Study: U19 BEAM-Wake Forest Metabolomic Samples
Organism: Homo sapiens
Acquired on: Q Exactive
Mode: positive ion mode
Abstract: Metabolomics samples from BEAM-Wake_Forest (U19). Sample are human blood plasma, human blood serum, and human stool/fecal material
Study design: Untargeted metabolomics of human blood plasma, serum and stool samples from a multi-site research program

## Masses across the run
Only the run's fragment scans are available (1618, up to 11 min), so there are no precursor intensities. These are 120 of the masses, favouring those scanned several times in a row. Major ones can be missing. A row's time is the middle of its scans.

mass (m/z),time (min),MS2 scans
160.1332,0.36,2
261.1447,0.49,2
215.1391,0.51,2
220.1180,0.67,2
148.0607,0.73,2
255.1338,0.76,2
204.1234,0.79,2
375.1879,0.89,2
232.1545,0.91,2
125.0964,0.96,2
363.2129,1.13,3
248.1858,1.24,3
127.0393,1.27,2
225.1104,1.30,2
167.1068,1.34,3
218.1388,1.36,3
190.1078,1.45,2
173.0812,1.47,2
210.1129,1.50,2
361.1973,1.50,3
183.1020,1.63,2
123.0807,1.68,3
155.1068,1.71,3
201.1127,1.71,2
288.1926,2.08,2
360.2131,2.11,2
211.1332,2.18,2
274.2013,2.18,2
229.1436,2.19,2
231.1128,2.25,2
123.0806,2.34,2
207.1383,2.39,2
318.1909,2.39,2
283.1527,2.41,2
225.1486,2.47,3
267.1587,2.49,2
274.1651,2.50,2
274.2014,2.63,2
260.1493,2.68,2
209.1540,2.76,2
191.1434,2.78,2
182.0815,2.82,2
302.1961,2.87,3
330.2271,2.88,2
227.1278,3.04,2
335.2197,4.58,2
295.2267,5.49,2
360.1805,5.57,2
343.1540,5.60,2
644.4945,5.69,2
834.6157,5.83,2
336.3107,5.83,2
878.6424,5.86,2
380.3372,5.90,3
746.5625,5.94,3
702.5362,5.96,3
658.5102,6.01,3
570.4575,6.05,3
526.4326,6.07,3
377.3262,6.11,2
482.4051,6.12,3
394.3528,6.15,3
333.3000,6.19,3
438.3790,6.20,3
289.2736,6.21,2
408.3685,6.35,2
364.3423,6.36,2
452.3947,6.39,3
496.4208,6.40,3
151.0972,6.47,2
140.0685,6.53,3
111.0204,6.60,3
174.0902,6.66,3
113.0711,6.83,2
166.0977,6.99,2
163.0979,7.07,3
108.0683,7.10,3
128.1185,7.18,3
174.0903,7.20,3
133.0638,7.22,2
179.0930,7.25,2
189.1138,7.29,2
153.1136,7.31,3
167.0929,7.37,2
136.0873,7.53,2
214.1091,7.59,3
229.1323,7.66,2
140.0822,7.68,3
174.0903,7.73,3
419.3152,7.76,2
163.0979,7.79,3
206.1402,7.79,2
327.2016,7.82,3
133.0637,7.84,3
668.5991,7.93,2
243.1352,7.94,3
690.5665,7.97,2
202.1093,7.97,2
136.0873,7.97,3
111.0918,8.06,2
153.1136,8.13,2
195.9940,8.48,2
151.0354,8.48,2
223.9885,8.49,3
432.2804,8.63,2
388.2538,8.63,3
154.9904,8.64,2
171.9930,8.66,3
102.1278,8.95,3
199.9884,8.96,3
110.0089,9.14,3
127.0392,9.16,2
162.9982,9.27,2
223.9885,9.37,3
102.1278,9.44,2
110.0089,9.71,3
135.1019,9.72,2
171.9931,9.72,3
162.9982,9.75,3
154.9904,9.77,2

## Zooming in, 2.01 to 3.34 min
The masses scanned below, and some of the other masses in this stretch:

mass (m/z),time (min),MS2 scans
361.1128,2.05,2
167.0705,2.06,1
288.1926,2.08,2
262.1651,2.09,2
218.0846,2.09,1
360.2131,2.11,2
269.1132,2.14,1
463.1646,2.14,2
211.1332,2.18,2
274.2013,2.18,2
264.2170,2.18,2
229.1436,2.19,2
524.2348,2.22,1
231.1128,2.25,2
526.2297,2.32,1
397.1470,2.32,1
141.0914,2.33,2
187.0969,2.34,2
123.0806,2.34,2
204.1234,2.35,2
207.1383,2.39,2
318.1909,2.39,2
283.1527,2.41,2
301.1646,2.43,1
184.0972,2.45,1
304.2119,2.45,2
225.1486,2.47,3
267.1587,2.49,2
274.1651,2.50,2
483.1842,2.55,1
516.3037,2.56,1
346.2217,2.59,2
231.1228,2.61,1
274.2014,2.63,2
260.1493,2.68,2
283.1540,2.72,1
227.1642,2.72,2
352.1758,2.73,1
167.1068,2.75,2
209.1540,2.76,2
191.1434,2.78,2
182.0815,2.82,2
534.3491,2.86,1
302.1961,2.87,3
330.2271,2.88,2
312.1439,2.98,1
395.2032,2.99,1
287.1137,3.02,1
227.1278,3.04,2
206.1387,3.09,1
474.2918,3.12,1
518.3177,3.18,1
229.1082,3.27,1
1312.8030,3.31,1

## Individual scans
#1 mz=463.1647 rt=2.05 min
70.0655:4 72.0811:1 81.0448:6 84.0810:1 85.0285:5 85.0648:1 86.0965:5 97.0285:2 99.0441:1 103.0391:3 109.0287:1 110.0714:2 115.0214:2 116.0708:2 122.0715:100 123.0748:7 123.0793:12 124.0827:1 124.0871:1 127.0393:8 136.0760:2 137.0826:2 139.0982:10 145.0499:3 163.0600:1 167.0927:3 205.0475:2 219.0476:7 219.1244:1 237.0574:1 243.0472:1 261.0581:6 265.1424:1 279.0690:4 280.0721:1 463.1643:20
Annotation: Formula candidates: C21H27N4O6S+ 0.67. If right, neutral C21H26N4O6S, [M+H]+. Assuming C21H27N4O6S+: fragment formulas: 261.0581 C14H13O3S+, 219.0476 C12H11O2S+, 139.0982 C6H11N4+, 127.0393 C6H7O3+, 122.0715 C6H8N3+, 86.0965 C5H12N+, 85.0285 C4H5O2+, 81.0448 C4H5N2+.

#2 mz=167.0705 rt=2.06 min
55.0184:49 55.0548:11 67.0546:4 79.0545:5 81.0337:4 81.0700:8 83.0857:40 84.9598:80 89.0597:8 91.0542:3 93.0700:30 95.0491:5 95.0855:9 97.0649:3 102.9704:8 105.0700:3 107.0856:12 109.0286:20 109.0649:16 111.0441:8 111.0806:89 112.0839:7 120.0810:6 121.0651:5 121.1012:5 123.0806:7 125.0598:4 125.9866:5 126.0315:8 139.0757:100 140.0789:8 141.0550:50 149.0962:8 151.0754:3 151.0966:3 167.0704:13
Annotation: The ion is C9H11O3+.
Peak assignments:
- 55.0184 C3H3O+
- 55.0548 C4H7+
- 67.0546 C5H7+
- 79.0545 C6H7+
- 81.0700 C6H9+
- 83.0857 C6H11+
- 93.0700 C7H9+
- 95.0491 C6H7O+
- 95.0855 C7H11+
- 109.0286 C6H5O2+
- 109.0649 C7H9O+
- 111.0441 C6H7O2+
- 111.0806 C7H11O+
- 121.0651 C8H9O+
- 123.0806 C8H11O+
- 125.0598 C7H9O2+
- 139.0757 C8H11O2+
- 141.0550 C7H9O3+
- 167.0704 C9H11O3+ precursor

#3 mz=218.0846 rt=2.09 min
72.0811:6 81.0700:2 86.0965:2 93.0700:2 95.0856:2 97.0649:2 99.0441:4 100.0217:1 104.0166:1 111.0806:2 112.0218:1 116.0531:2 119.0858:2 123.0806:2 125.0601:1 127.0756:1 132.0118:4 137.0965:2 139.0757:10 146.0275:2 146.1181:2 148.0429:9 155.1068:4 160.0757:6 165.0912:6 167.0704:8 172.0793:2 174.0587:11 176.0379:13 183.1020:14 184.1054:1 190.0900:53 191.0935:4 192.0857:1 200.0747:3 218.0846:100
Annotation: Level 4: C9H15NO3S | [M+H]+.
Peak assignments:
- 72.0811 C4H10N+
- 97.0649 C6H9O+
- 99.0441 C5H7O2+
- 132.0118 C4H6NO2S+
- 137.0965 C9H13O+
- 139.0757 C8H11O2+
- 146.0275 C5H8NO2S+
- 146.1181 C7H16NO2+
- 148.0429 C5H10NO2S+
- 155.1068 C9H15O2+
- 167.0704 C9H11O3+
- 174.0587 C7H12NO2S+
- 176.0379 C6H10NO3S+
- 190.0900 C8H16NO2S+
- 200.0747 C9H14NO2S+
- 218.0846 C9H16NO3S+ precursor

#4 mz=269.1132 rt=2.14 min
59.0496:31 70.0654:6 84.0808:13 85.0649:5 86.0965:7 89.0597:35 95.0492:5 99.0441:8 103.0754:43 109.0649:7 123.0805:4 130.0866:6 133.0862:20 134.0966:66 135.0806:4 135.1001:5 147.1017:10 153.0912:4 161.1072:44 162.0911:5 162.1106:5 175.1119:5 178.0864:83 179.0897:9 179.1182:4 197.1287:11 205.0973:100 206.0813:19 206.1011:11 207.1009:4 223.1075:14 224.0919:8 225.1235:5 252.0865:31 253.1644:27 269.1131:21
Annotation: The ion is C12H17N2O5+.
Peak assignments:
- 59.0496 C3H7O+
- 70.0654 C4H8N+
- 84.0808 C5H10N+
- 85.0649 C5H9O+
- 86.0965 C5H12N+
- 89.0597 C4H9O2+
- 95.0492 C6H7O+
- 99.0441 C5H7O2+
- 103.0754 C5H11O2+
- 109.0649 C7H9O+
- 130.0866 C6H12NO2+
- 133.0862 C6H13O3+
- 134.0966 C9H12N+
- 161.1072 C10H13N2+
- 162.0911 C10H12NO+
- 178.0864 C10H12NO2+
- 179.1182 C10H15N2O+
- 197.1287 C10H17N2O2+
- 205.0973 C11H13N2O2+
- 206.0813 C11H12NO3+
- 223.1075 C11H15N2O3+
- 224.0919 C11H14NO4+
- 225.1235 C11H17N2O3+
- 252.0865 C12H14NO5+
- 269.1131 C12H17N2O5+ precursor

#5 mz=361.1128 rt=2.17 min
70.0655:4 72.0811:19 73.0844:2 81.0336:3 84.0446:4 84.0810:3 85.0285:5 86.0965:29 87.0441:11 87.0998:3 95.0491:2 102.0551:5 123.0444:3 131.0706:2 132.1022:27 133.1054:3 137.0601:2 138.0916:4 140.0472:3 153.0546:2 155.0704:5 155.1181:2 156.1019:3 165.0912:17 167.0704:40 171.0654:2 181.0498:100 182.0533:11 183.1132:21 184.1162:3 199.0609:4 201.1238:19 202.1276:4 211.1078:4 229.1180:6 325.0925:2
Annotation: Losses from the precursor: C6H12O6 to 181.0498. Fragments with one fitting formula: 167.0704 C9H11O3+, 165.0912 C10H13O2+, 132.1022 C6H14NO2+, 87.0441 C4H7O2+, 86.0965 C5H12N+, 72.0811 C4H10N+. Commonly read as 86.0965 (leucine or isoleucine immonium), though other structures fit.

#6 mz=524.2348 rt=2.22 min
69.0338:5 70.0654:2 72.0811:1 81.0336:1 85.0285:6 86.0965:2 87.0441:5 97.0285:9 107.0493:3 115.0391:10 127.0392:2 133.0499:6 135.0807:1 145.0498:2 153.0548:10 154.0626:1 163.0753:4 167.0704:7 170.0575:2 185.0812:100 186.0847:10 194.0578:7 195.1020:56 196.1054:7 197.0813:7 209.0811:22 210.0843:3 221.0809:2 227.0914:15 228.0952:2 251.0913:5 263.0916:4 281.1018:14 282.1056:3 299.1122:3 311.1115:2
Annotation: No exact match. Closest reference: Kelampayoside A, COc1cc(OC2OC(COC3OCC(O)(CO)C3O)C(O)C(O)C2O)cc(OC)c1OC ([M+NH4]+ 496.2025), shifted by +28.0313 (+C2H4). 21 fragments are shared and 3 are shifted. So [M+NH4]+ of C22H34O13. The link is tentative.
Peak assignments:
- 69.0338 C4H5O+
- 85.0285 C4H5O2+
- 86.0965 C5H12N+
- 87.0441 C4H7O2+
- 97.0285 C5H5O2+
- 115.0391 C5H7O3+
- 133.0499 C5H9O4+
- 145.0498 C6H9O4+
- 153.0548 C8H9O3+
- 167.0704 C9H11O3+
- 185.0812 C9H13O4+
- 195.1020 C11H15O3+
- 197.0813 C10H13O4+
- 209.0811 C11H13O4+
- 221.0809 C12H13O4+
- 227.0914 C11H15O5+
- 251.0913 C13H15O5+
- 263.0916 C14H15O5+
- 281.1018 C14H17O6+
- 299.1122 C14H19O7+

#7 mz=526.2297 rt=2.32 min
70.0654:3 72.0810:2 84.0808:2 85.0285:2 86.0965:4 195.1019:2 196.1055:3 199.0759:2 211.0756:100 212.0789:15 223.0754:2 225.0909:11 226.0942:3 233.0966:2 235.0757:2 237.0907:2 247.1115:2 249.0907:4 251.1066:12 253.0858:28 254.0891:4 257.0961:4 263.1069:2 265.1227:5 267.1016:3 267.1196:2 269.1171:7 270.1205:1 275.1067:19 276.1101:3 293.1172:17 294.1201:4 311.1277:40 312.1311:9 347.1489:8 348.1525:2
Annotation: C25H36NO11+; most likely C25H32O11 as [M+NH4]+. No structure assigned. Class: Diarylheptanoids.
Peak assignments:
- 211.0756 C14H11O2+
- 225.0909 C15H13O2+
- 249.0907 C17H13O2+
- 251.1066 C17H15O2+
- 253.0858 C16H13O3+
- 265.1227 C18H17O2+
- 269.1171 C17H17O3+
- 275.1067 C19H15O2+
- 347.1489 C19H23O6+

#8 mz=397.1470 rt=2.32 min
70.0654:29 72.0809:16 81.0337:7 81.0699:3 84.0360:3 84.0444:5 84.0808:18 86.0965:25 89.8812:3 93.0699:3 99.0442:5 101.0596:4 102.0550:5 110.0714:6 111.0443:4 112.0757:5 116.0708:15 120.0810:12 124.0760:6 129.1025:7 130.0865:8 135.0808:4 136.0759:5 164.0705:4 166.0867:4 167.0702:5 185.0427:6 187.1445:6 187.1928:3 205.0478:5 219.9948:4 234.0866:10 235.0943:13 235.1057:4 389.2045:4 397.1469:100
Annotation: Losses from the precursor: C6H10O5 to 235.0943. Formula candidates: C15H21N6O7+ 0.52. If right, neutral C15H20N6O7, [M+H]+. Assuming C15H21N6O7+: assigned ions: 235.0943 C9H11N6O2+, 205.0478 C7H5N6O2+, 167.0702 C9H11O3+, 166.0867 C9H12NO2+, 164.0705 C9H10NO2+, 136.0759 C8H10NO+, 135.0808 C9H11O+, 130.0865 C6H12NO2+, 129.1025 C6H13N2O+, 124.0760 C7H10NO+, 120.0810 C8H10N+, 116.0708 C5H10NO2+, 112.0757 C6H10NO+, 111.0443 C6H7O2+, 110.0714 C5H8N3+, 102.0550 C4H8NO2+, 101.0596 C5H9O2+, 99.0442 C5H7O2+, 93.0699 C7H9+, 86.0965 C5H12N+, 84.0808 C5H10N+, 84.0444 C4H6NO+, 81.0699 C6H9+, 81.0337 C5H5O+, 72.0809 C4H10N+, 70.0654 C4H8N+.

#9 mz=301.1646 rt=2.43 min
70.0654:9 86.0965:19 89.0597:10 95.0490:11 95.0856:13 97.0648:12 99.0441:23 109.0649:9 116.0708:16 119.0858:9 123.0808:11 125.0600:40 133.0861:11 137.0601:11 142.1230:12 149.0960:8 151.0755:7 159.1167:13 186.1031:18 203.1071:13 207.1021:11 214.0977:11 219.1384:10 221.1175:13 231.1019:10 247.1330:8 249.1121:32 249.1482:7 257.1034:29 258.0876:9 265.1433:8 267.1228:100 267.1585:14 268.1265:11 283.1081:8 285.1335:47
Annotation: Fragments with one fitting formula: 151.0755 C9H11O2+, 149.0960 C10H13O+, 142.1230 C8H16NO+, 137.0601 C8H9O2+, 133.0861 C6H13O3+, 125.0600 C7H9O2+, 123.0808 C8H11O+, 119.0858 C9H11+, 116.0708 C5H10NO2+, 109.0649 C7H9O+, 99.0441 C5H7O2+, 97.0648 C6H9O+, 95.0856 C7H11+, 95.0490 C6H7O+, 89.0597 C4H9O2+, 86.0965 C5H12N+, 70.0654 C4H8N+. Commonly read as 86.0965 (leucine or isoleucine immonium), though other structures fit.

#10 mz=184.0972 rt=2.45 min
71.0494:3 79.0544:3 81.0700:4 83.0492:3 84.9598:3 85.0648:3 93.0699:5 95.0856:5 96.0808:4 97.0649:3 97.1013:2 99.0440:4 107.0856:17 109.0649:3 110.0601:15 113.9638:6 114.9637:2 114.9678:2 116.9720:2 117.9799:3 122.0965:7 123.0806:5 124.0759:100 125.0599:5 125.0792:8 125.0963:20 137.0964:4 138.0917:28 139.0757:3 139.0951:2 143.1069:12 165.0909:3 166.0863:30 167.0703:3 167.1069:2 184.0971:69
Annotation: C9H14NO3+; most likely C9H13NO3 as [M+H]+. No structure assigned.
Peak assignments:
- 93.0699 C7H9+
- 95.0856 C7H11+
- 96.0808 C6H10N+
- 107.0856 C8H11+
- 110.0601 C6H8NO+
- 122.0965 C8H12N+
- 123.0806 C8H11O+
- 124.0759 C7H10NO+
- 125.0599 C7H9O2+
- 125.0963 C8H13O+
- 138.0917 C8H12NO+
- 166.0863 C9H12NO2+
- 184.0971 C9H14NO3+ precursor
Chance of each structure for C9H13NO3 [M+H]+:
- 0.07 CC1(C)OC(=O)C2C(=O)NCCC21
- 0.04 O=C(O)CC12CCCN1C(=O)CC2 (in silico)
- 0.89 not listed

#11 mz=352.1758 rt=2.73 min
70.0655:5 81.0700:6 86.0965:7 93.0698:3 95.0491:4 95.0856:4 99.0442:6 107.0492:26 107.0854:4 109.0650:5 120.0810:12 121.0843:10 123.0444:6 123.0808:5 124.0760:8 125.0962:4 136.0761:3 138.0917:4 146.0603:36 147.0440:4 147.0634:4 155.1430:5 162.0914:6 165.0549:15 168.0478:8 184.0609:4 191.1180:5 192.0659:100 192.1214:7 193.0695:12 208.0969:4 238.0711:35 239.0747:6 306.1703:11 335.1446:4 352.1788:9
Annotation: C18H26NO6+; most likely C18H25NO6 as [M+H]+. No structure assigned. Class: Carboxylic acids and derivatives.
Peak assignments:
- 70.0655 C4H8N+
- 81.0700 C6H9+
- 86.0965 C5H12N+
- 95.0856 C7H11+
- 99.0442 C5H7O2+
- 107.0492 C7H7O+
- 107.0854 C8H11+
- 109.0650 C7H9O+
- 120.0810 C8H10N+
- 123.0444 C7H7O2+
- 123.0808 C8H11O+
- 124.0760 C7H10NO+
- 146.0603 C9H8NO+
- 147.0440 C9H7O2+
- 155.1430 C10H19O+
- 162.0914 C10H12NO+
- 165.0549 C9H9O3+
- 192.0659 C10H10NO3+
- 238.0711 C11H12NO5+
- 306.1703 C17H24NO4+
- 352.1788 C18H26NO6+ precursor

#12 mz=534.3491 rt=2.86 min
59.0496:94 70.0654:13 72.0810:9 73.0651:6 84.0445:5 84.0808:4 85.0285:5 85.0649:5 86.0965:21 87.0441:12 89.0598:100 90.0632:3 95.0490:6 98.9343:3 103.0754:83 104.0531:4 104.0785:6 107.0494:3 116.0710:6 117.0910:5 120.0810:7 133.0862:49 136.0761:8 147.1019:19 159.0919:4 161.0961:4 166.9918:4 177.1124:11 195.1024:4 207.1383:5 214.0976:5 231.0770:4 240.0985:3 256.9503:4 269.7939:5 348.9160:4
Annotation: The ion is C23H52NO12+. Class: Organooxygen compounds.
Peak assignments:
- 59.0496 C3H7O+
- 73.0651 C4H9O+
- 85.0285 C4H5O2+
- 85.0649 C5H9O+
- 87.0441 C4H7O2+
- 89.0598 C4H9O2+
- 95.0490 C6H7O+
- 103.0754 C5H11O2+
- 117.0910 C6H13O2+
- 133.0862 C6H13O3+
- 147.1019 C7H15O3+
- 177.1124 C8H17O4+
- 207.1383 C13H19O2+

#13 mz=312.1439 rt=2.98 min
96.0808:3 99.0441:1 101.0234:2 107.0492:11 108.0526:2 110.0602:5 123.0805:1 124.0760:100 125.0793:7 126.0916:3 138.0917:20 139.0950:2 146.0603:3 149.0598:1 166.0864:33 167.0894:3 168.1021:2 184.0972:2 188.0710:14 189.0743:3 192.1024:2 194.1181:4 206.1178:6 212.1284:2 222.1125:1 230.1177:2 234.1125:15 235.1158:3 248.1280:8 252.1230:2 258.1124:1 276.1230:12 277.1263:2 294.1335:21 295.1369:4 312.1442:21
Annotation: C15H22NO6+; most likely C15H21NO6 as [M+H]+. No structure assigned.
Peak assignments:
- 107.0492 C7H7O+
- 110.0602 C6H8NO+
- 124.0760 C7H10NO+
- 138.0917 C8H12NO+
- 166.0864 C9H12NO2+
- 206.1178 C12H16NO2+
- 234.1125 C13H16NO3+
- 248.1280 C14H18NO3+
- 276.1230 C15H18NO4+
- 294.1335 C15H20NO5+
- 312.1442 C15H22NO6+ precursor
Chance of each structure for C15H21NO6 [M+H]+:
- 0.10 Domoic acid, CC(=CC=CC(C)C(=O)O)C1CNC(C(=O)O)C1CC(=O)O
- 0.90 not listed

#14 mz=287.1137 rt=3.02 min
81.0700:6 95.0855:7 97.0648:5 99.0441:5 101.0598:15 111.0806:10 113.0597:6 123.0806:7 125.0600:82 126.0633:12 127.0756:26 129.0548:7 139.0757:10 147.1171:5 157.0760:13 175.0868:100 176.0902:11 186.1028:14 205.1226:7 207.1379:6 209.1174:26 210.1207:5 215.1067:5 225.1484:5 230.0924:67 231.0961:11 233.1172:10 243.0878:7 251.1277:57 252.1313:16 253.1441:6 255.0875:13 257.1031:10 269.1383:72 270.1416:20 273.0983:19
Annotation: Losses from the precursor: CH4O to 255.0875, C6H10O5 to 125.0600. Fragments with one fitting formula: 157.0760 C10H9N2+, 139.0757 C8H11O2+, 129.0548 C6H9O3+, 127.0756 C7H11O2+, 125.0600 C7H9O2+, 123.0806 C8H11O+, 113.0597 C6H9O2+, 111.0806 C7H11O+, 101.0598 C5H9O2+, 99.0441 C5H7O2+, 97.0648 C6H9O+, 95.0855 C7H11+, 81.0700 C6H9+.

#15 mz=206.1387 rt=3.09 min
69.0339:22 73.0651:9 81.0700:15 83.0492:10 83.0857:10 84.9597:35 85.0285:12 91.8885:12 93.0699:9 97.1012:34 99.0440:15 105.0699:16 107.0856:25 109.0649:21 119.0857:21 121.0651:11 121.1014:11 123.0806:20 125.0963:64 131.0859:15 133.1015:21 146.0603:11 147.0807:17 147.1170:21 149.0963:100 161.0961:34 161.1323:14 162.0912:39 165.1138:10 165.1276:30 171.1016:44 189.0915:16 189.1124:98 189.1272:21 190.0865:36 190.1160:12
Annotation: The ion is C9H20NO4+. This ion alone may not settle the call.

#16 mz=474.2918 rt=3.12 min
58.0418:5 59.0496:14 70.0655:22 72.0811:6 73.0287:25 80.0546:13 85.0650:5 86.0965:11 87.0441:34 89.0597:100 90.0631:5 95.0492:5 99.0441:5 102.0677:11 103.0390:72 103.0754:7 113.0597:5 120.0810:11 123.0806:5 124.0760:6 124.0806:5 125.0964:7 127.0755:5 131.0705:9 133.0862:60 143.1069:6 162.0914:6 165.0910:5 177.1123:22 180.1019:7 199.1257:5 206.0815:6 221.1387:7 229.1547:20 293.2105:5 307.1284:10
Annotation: The ion is C20H44NO11+.
Peak assignments:
- 59.0496 C3H7O+
- 73.0287 C3H5O2+
- 85.0650 C5H9O+
- 87.0441 C4H7O2+
- 89.0597 C4H9O2+
- 95.0492 C6H7O+
- 99.0441 C5H7O2+
- 103.0390 C4H7O3+
- 103.0754 C5H11O2+
- 113.0597 C6H9O2+
- 123.0806 C8H11O+
- 125.0964 C8H13O+
- 127.0755 C7H11O2+
- 131.0705 C6H11O3+
- 133.0862 C6H13O3+
- 143.1069 C8H15O2+
- 162.0914 C10H12NO+
- 165.0910 C10H13O2+
- 177.1123 C8H17O4+
- 180.1019 C10H14NO2+
- 206.0815 C11H12NO3+
- 221.1387 C10H21O5+
- 293.2105 C18H29O3+

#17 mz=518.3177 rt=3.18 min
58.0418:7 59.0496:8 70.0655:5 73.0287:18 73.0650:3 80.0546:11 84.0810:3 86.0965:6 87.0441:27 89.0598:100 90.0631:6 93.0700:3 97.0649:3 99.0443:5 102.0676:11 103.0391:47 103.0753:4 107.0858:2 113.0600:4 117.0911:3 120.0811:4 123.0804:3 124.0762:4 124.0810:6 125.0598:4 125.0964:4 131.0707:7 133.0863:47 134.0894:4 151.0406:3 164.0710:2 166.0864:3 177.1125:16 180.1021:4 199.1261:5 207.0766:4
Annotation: C22H48NO12+; most likely C22H44O12 as [M+NH4]+. No structure assigned. Class: Carboxylic acids and derivatives.
Peak assignments:
- 59.0496 C3H7O+
- 73.0287 C3H5O2+
- 87.0441 C4H7O2+
- 89.0598 C4H9O2+
- 99.0443 C5H7O2+
- 103.0391 C4H7O3+
- 113.0600 C6H9O2+
- 125.0964 C8H13O+
- 131.0707 C6H11O3+
- 133.0863 C6H13O3+
- 177.1125 C8H17O4+
- 180.1021 C10H14NO2+
Chance of each structure for C22H44O12 [M+NH4]+:
- 0.20 CCOC(=O)COCCOCCOCCOCCOCCOCCOCCOCCOCCO (in silico)
- 0.03 COC(=O)CCOCCOCCOCCOCCOCCOCCOCCOCCOCCO
- 0.77 not listed

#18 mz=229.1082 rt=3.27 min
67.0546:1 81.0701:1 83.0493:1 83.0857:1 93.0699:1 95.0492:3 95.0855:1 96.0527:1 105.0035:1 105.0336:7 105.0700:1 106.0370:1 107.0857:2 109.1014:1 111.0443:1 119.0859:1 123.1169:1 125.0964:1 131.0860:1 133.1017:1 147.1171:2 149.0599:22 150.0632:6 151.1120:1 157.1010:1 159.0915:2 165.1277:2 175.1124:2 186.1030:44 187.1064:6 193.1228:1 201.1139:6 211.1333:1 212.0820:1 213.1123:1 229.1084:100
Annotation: Ion formula probably C12H13N4O+. This spectrum alone may not be enough to confirm it.
Peak assignments:
- 95.0492 C6H7O+
- 105.0336 C7H5O+
- 107.0857 C8H11+
- 186.1030 C11H12N3+
- 201.1139 C11H13N4+
- 229.1084 C12H13N4O+ precursor

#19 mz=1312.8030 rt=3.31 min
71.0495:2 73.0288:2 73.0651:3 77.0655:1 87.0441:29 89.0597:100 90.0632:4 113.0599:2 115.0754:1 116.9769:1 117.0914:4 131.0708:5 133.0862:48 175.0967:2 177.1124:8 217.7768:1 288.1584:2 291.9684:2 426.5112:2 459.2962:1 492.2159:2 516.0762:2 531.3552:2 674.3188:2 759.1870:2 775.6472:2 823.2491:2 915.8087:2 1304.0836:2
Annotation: [M+NH4]+ of C58H118O30; best candidate, uncertain: OCCOCCOCCOCCOCCOCCOCCOCCOCCOCCOCCOCCOCCOCCOCCOCCOCCOCCOCCOCCOCCOCCOCCOCCOCCOCCOCCOCCOCCO.
Peak assignments:
- 87.0441 C4H7O2+
- 89.0597 C4H9O2+
- 131.0708 C6H11O3+
- 133.0862 C6H13O3+
- 177.1124 C8H17O4+
Chance of each structure for C58H118O30 [M+NH4]+:
- 0.52 OCCOCCOCCOCCOCCOCCOCCOCCOCCOCCOCCOCCOCCOCCOCCOCCOCCOCCOCCOCCOCCOCCOCCOCCOCCOCCOCCOCCOCCO
- 0.48 not listed

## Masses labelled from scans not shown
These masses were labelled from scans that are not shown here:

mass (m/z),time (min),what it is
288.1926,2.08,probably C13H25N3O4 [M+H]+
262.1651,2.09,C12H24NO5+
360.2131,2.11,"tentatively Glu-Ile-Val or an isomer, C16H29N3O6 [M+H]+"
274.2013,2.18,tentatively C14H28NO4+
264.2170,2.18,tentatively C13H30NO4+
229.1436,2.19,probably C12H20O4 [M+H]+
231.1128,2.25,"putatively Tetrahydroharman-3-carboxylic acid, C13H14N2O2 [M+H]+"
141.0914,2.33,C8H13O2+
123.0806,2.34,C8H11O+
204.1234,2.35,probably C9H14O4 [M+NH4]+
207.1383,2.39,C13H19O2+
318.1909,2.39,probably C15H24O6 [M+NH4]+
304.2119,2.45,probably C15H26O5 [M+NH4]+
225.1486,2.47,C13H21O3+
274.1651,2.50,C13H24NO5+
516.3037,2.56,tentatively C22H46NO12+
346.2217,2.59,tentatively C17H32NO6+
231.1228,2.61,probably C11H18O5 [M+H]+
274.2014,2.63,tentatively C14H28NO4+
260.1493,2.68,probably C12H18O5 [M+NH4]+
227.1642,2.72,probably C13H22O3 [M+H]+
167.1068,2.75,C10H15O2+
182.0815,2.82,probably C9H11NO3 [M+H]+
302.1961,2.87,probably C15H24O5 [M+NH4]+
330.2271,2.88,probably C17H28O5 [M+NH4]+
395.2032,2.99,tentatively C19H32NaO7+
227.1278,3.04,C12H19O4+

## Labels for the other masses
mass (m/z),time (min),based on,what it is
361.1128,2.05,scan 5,unknown
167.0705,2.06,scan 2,C9H11O3+
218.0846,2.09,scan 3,probably C9H15NO3S [M+H]+
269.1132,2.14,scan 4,C12H17N2O5+
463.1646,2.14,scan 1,unknown
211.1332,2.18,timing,probably [M+H-H2O]+ of the molecule that gives 229.1436 (C12H20O4)
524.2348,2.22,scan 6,probably C22H34O13 [M+NH4]+
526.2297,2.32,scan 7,probably C25H32O11 [M+NH4]+
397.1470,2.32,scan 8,unknown
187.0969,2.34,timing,probably [M+H]+ of the molecule that gives 204.1234 (C9H14O4)
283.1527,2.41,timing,probably [M+H-H2O]+ of the molecule that gives 318.1909 (C15H24O6)
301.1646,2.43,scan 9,unknown
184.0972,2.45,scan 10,probably C9H13NO3 [M+H]+
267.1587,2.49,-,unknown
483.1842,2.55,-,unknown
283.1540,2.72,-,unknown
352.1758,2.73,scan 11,probably C18H25NO6 [M+H]+
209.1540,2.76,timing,probably [M+H-H2O]+ of the molecule that gives 227.1642 (C13H22O3)
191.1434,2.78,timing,probably [M+H-2H2O]+ of the molecule that gives 227.1642 (C13H22O3)
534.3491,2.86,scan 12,C23H52NO12+
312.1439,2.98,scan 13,probably C15H21NO6 [M+H]+
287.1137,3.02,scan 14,unknown
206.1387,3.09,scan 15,probably C9H20NO4+
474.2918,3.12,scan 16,C20H44NO11+
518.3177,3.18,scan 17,probably C22H44O12 [M+NH4]+
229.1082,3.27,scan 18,tentatively C12H13N4O+
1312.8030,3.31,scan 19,"tentatively OCCOCCOCCOCCOCCOCCOCCOCCOCCOCCOCCOCCOCCOCCOCCOCCOCCOCCOCCOCCOCCOCCOCCOCCOCCOCCOCCOCCOCCO, C58H118O30 [M+NH4]+, usually a lab contaminant"

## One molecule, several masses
- At 2.19 min, 2 masses probably come from one molecule, C12H20O4: 229.1436 [M+H]+ and 211.1332 [M+H-H2O]+.
- At 2.35 min, 2 masses probably come from one molecule, C9H14O4: 204.1234 [M+NH4]+ and 187.0969 [M+H]+.
- At 2.39 min, 2 masses probably come from one molecule, C15H24O6: 318.1909 [M+NH4]+ and 283.1527 [M+H-H2O]+.
- At 2.72 min, 3 masses probably come from one molecule, C13H22O3: 227.1642 [M+H]+, 209.1540 [M+H-H2O]+ and 191.1434 [M+H-2H2O]+.